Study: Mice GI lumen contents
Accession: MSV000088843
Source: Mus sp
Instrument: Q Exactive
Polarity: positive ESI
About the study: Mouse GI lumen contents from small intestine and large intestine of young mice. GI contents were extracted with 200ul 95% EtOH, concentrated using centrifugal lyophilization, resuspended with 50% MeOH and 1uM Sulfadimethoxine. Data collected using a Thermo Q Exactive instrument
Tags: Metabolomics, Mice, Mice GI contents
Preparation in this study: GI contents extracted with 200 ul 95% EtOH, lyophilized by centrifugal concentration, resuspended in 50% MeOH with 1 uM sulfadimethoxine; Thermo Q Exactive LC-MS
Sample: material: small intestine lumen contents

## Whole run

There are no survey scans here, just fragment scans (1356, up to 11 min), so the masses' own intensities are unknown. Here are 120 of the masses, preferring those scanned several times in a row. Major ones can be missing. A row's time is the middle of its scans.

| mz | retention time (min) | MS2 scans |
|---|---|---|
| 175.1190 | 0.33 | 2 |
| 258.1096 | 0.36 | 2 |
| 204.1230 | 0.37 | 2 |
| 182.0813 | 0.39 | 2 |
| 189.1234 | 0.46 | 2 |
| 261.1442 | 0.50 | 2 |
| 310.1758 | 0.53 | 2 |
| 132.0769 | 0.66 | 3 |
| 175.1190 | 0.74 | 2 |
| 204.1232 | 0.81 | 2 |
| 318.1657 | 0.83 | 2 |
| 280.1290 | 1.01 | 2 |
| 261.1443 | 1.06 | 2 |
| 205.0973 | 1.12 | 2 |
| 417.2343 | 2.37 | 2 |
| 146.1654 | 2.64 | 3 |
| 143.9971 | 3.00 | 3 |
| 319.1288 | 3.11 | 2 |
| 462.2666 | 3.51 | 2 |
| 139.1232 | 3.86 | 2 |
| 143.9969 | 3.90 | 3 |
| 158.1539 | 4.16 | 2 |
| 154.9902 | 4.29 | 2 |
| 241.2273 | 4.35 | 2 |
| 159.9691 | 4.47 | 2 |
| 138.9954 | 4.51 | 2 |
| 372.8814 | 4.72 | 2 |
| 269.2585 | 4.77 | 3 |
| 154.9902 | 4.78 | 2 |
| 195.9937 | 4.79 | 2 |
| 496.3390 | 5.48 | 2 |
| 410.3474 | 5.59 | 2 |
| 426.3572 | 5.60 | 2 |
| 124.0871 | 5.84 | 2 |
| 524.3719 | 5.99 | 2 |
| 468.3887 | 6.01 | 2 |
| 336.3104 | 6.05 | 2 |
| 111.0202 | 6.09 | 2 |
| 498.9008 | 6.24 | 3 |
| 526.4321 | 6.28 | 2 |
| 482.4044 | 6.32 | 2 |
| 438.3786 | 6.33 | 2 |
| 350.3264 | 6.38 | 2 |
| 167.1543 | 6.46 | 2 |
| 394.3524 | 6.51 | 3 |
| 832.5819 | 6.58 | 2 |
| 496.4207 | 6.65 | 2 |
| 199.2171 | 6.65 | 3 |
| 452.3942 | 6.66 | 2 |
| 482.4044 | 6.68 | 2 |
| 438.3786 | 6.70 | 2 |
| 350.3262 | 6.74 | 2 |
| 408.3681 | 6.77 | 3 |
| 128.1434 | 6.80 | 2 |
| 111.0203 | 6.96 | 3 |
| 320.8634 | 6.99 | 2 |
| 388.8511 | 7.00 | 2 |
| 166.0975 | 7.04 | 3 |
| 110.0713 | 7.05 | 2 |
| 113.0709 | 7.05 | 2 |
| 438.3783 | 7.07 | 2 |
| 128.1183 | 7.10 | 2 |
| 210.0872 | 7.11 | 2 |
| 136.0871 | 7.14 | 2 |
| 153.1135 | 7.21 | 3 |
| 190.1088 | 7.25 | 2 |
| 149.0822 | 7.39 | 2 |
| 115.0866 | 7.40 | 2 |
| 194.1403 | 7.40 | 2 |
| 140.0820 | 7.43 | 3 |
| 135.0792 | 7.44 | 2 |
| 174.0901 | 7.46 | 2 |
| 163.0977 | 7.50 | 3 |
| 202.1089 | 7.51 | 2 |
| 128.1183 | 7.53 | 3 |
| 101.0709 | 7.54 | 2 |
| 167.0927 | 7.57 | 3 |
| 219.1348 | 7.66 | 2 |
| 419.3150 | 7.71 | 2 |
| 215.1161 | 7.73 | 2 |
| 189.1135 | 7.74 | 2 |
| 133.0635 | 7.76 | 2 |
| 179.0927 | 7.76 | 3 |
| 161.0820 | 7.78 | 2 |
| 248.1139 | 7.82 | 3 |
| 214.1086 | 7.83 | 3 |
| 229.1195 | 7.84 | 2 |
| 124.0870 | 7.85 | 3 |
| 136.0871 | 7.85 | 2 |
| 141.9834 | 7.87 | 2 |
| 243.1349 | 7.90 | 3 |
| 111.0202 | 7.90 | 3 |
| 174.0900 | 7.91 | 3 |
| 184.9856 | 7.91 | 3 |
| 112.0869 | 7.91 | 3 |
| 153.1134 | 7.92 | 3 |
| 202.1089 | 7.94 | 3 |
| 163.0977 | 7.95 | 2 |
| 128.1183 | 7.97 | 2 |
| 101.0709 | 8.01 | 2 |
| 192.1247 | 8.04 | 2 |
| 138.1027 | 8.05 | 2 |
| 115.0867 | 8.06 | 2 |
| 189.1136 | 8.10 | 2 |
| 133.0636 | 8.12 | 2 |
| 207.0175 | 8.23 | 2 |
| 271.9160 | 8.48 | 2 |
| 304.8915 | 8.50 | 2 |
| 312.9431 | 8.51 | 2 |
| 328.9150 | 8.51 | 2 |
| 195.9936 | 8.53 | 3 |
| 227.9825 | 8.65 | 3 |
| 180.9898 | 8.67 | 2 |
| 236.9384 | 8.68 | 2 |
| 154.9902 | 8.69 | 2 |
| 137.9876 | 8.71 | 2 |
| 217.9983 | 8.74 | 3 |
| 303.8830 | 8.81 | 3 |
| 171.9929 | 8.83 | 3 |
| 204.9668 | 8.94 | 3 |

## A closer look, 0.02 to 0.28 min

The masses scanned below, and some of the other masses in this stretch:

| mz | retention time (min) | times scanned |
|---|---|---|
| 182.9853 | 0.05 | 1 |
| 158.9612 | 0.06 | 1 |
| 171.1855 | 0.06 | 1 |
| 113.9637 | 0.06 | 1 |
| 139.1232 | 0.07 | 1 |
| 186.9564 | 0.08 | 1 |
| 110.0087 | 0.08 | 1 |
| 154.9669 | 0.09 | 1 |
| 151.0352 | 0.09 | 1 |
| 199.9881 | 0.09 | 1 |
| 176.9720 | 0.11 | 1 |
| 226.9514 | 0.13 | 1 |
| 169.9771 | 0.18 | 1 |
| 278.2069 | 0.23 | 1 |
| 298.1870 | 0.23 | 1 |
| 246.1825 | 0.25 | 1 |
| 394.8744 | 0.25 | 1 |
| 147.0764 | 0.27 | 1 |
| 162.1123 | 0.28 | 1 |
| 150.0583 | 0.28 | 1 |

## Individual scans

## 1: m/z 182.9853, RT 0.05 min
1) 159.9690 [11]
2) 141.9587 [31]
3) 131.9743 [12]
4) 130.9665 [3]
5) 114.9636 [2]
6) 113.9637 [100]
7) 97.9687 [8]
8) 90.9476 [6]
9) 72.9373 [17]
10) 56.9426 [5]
Likely inorganic or metal-containing ion. Estimated probability 0.80.

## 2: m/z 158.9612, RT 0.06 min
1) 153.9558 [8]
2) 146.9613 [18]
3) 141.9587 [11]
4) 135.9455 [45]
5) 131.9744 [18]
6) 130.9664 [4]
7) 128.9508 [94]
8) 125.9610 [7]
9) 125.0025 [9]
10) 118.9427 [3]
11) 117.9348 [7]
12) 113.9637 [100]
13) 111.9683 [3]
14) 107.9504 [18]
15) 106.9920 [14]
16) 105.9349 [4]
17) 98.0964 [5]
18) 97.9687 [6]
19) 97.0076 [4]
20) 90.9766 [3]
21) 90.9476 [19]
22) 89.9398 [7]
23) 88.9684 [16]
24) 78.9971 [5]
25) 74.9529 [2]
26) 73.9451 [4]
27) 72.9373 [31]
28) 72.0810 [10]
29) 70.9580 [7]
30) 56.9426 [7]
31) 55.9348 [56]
Likely inorganic or metal-containing ion. Estimated probability 0.80.

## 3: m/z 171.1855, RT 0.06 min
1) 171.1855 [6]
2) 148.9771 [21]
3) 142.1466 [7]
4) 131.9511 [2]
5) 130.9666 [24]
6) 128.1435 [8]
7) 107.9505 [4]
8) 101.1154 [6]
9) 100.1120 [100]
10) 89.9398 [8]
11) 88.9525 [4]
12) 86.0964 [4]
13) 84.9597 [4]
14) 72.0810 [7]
Ion C10H23N2+, likely [M+H]+ of C10H22N2; structure open. A better scan would help confirm this. Estimated probability 0.83.
Possible structures for C10H22N2 [M+H]+ (probability): N,N,N',N'-tetraethylethene-1,2-diamine, CCN(C=CN(CC)CC)CC, p=0.16 | not listed, p=0.84
Annotated peaks: 72.0810 C4H10N+ (C6H13N lost) | 100.1120 C6H14N+ (C4H9N lost) | 128.1435 C8H18N+ (C2H5N lost) | 171.1855 C10H23N2+ (precursor)

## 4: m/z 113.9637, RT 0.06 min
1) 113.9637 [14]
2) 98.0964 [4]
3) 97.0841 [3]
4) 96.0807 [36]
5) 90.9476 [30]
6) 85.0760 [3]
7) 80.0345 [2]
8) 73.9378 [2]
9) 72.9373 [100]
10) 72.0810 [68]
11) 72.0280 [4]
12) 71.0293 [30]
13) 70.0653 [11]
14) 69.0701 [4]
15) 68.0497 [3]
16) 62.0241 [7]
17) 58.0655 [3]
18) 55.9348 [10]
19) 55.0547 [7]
Probably not a sample metabolite as such: iron adduct ion, FeC2H4NO+. A better scan would help confirm this. Estimated probability 0.95.

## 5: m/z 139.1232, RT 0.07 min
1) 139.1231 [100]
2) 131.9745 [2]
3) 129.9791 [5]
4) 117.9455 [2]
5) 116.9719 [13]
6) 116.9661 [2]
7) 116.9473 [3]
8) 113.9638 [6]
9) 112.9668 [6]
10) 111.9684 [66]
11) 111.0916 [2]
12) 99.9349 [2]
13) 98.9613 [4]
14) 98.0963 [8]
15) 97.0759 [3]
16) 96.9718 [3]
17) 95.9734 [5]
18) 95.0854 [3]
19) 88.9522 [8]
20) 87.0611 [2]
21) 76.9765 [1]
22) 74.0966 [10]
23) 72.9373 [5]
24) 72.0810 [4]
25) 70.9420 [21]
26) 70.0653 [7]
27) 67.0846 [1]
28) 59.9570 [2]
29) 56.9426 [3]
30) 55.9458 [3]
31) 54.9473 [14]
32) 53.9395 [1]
Ion formula probably C8H15N2+. The call may need more than this one scan. Much of the strong signal is not assigned to this ion.

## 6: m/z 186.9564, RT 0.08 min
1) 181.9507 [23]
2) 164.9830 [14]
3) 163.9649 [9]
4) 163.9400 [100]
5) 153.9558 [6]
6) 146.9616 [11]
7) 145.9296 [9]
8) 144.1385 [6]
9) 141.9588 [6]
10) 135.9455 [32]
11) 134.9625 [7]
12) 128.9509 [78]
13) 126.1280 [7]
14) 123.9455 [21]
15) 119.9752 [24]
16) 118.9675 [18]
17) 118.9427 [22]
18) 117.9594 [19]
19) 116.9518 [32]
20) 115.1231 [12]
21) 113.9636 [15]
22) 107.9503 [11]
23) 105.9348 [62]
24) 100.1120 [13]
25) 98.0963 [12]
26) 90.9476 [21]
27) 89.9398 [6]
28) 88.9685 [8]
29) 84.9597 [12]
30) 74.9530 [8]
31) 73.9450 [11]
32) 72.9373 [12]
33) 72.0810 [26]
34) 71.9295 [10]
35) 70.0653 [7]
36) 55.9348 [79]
Likely inorganic or metal-containing ion. Estimated probability 0.80.

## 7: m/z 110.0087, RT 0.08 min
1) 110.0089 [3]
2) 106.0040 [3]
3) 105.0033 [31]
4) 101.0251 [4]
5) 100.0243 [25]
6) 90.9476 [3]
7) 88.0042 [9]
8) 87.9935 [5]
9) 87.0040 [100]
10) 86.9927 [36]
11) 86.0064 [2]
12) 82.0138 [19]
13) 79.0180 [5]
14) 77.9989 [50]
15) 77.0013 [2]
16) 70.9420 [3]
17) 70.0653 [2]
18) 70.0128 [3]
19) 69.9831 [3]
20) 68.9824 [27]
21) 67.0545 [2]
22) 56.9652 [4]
Probably not a sample metabolite as such: magnesium adduct ion, MgC3H4NO2+. Estimated probability 0.96.

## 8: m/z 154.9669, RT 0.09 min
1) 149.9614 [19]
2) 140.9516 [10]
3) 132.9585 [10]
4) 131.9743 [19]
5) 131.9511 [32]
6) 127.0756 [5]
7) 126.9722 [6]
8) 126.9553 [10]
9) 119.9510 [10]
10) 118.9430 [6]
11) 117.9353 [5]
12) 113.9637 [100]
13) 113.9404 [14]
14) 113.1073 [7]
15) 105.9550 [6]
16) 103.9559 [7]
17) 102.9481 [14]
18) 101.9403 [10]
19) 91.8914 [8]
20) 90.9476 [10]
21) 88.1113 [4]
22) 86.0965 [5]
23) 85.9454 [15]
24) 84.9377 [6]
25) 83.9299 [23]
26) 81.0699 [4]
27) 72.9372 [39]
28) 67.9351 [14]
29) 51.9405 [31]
Likely inorganic or metal-containing ion. Estimated probability 0.80.

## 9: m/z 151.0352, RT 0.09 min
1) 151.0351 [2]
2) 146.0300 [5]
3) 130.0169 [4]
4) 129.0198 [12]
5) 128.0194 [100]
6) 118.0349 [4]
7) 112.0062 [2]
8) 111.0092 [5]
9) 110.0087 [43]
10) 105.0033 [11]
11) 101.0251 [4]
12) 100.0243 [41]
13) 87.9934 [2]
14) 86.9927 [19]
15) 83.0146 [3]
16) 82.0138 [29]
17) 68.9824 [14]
Probably not a sample metabolite as such: magnesium adduct ion, MgC5H7N2O2+. Estimated probability 0.79.

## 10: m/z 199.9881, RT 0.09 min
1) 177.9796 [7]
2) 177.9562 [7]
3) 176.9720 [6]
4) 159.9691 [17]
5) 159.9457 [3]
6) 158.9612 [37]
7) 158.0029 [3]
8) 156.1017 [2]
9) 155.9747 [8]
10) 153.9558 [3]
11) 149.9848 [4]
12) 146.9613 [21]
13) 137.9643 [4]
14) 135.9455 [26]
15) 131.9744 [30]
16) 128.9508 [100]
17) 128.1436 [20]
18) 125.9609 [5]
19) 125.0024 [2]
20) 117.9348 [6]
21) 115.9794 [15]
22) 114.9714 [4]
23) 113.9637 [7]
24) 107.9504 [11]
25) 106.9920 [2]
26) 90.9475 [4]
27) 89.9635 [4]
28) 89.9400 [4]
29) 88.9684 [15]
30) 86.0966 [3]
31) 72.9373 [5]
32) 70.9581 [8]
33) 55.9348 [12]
Likely inorganic or metal-containing ion. Estimated probability 0.80.

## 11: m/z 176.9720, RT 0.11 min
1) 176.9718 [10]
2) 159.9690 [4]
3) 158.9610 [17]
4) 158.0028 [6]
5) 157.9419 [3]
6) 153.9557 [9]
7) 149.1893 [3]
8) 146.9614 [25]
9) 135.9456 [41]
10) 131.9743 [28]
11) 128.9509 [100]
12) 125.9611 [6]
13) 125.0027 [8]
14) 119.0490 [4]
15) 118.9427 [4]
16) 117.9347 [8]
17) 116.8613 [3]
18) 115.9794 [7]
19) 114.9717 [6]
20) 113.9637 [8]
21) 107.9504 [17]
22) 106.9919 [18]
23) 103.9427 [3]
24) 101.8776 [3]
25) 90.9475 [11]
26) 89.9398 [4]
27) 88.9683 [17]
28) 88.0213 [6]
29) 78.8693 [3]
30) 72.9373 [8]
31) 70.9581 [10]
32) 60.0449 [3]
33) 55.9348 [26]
Likely inorganic or metal-containing ion. Estimated probability 0.80.

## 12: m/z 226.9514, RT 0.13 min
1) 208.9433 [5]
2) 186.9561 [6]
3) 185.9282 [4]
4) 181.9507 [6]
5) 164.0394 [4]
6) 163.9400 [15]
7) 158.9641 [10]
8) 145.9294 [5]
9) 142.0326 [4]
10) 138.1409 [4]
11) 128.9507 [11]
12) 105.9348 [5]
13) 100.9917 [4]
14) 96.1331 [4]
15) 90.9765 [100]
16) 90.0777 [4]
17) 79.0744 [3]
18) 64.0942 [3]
Likely salt cluster ion. Estimated probability 0.80.

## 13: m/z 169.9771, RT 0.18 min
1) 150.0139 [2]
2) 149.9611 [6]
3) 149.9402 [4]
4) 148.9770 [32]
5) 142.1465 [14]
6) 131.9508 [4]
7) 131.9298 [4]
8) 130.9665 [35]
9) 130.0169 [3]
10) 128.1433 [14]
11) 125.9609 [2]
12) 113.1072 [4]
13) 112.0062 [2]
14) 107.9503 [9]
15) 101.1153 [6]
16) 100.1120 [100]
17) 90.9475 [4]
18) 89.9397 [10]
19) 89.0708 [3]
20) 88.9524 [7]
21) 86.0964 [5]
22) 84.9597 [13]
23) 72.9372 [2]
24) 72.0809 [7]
Probably not a sample metabolite as such: iron adduct ion, FeC4H6N2O2+. Estimated probability 0.97.

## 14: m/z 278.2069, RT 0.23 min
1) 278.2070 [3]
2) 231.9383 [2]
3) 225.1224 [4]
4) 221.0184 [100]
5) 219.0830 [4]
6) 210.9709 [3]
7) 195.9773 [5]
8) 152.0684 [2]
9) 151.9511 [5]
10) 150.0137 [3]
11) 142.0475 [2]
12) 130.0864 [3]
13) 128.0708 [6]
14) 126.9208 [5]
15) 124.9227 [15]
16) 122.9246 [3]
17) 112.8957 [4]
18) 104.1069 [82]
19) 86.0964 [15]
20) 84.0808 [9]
Ion formula probably C12H28N3O4+. This ion alone may not settle the call. Much of the strong signal is not assigned to this ion.

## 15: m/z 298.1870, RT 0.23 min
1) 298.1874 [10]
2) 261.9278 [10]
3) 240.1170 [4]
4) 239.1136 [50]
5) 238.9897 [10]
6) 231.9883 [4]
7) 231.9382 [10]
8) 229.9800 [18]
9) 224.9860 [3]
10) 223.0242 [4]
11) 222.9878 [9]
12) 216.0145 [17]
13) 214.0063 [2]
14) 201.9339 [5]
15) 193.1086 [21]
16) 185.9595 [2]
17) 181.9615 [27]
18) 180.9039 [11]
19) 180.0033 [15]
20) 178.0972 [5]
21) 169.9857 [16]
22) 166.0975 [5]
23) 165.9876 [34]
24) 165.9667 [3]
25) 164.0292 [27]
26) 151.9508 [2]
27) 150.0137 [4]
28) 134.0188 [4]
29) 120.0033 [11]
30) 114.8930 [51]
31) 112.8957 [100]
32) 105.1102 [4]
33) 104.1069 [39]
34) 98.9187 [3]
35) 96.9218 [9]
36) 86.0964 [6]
Ion formula probably C13H24N5O3+. A better scan would help confirm this. Much of the strong signal is not assigned to this ion.

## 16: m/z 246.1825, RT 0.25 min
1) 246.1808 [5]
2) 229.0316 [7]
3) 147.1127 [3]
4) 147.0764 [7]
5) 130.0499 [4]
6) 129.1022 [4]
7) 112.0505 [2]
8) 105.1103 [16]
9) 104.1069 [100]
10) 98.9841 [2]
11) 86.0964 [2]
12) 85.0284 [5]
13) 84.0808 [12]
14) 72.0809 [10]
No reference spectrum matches. No confident formula. Small ions: 147.0764 C5H11N2O3+, 104.1069 C5H14NO+, 85.0284 C4H5O2+, 84.0808 C5H10N+, 72.0809 C4H10N+.

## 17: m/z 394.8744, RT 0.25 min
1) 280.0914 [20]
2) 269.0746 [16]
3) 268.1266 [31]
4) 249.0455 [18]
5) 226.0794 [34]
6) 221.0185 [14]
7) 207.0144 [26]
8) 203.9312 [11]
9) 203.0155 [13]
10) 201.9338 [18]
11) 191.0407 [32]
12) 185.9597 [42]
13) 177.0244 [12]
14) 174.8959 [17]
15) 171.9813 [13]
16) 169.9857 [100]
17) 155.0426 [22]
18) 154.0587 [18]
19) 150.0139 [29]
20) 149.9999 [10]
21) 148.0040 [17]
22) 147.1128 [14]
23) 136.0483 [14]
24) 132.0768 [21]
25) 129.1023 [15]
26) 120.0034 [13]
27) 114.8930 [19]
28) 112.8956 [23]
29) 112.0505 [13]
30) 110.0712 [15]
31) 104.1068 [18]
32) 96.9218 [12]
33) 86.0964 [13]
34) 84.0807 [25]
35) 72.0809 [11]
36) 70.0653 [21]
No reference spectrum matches. No confident formula. Small ions: 147.1128 C6H15N2O2+, 129.1023 C6H13N2O+, 112.0505 C4H6N3O+, 110.0712 C5H8N3+, 104.1068 C5H14NO+, 86.0964 C5H12N+, 84.0807 C5H10N+, 72.0809 C4H10N+, 70.0653 C4H8N+.

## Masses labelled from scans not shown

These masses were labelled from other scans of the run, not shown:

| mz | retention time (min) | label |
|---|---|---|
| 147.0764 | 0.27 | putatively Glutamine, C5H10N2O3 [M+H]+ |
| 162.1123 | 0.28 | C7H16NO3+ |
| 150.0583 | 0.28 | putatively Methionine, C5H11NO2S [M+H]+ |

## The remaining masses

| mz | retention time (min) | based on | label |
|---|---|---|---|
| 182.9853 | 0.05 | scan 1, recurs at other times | probably an inorganic or metal-containing ion (perhaps background, or a peak's tail) |
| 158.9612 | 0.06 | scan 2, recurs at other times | probably an inorganic or metal-containing ion (perhaps background, or a peak's tail) |
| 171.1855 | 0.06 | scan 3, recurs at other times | probably C10H22N2 [M+H]+ (perhaps background, or a peak's tail) |
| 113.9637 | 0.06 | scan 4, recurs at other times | probably an iron adduct ion (perhaps background, or a peak's tail) |
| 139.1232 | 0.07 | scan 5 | tentatively C8H15N2+ (the spectrum may be mixed) |
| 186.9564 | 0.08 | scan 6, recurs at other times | probably an inorganic or metal-containing ion (perhaps background, or a peak's tail) |
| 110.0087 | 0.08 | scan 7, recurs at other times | probably a magnesium adduct ion (perhaps background, or a peak's tail) |
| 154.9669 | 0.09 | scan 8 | probably an inorganic or metal-containing ion |
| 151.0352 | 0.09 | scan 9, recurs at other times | probably a magnesium adduct ion (perhaps background, or a peak's tail) |
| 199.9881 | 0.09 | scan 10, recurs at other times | probably an inorganic or metal-containing ion (perhaps background, or a peak's tail) |
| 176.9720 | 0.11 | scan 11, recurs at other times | probably an inorganic or metal-containing ion (perhaps background, or a peak's tail) |
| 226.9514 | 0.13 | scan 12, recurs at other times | probably a salt cluster ion (perhaps background, or a peak's tail) |
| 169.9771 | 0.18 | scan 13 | probably an iron adduct ion |
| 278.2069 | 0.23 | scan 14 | tentatively C12H28N3O4+ (the spectrum may be mixed) |
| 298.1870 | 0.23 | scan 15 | tentatively C13H24N5O3+ (the spectrum may be mixed) |
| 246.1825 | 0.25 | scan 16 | unknown |
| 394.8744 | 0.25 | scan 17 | unknown |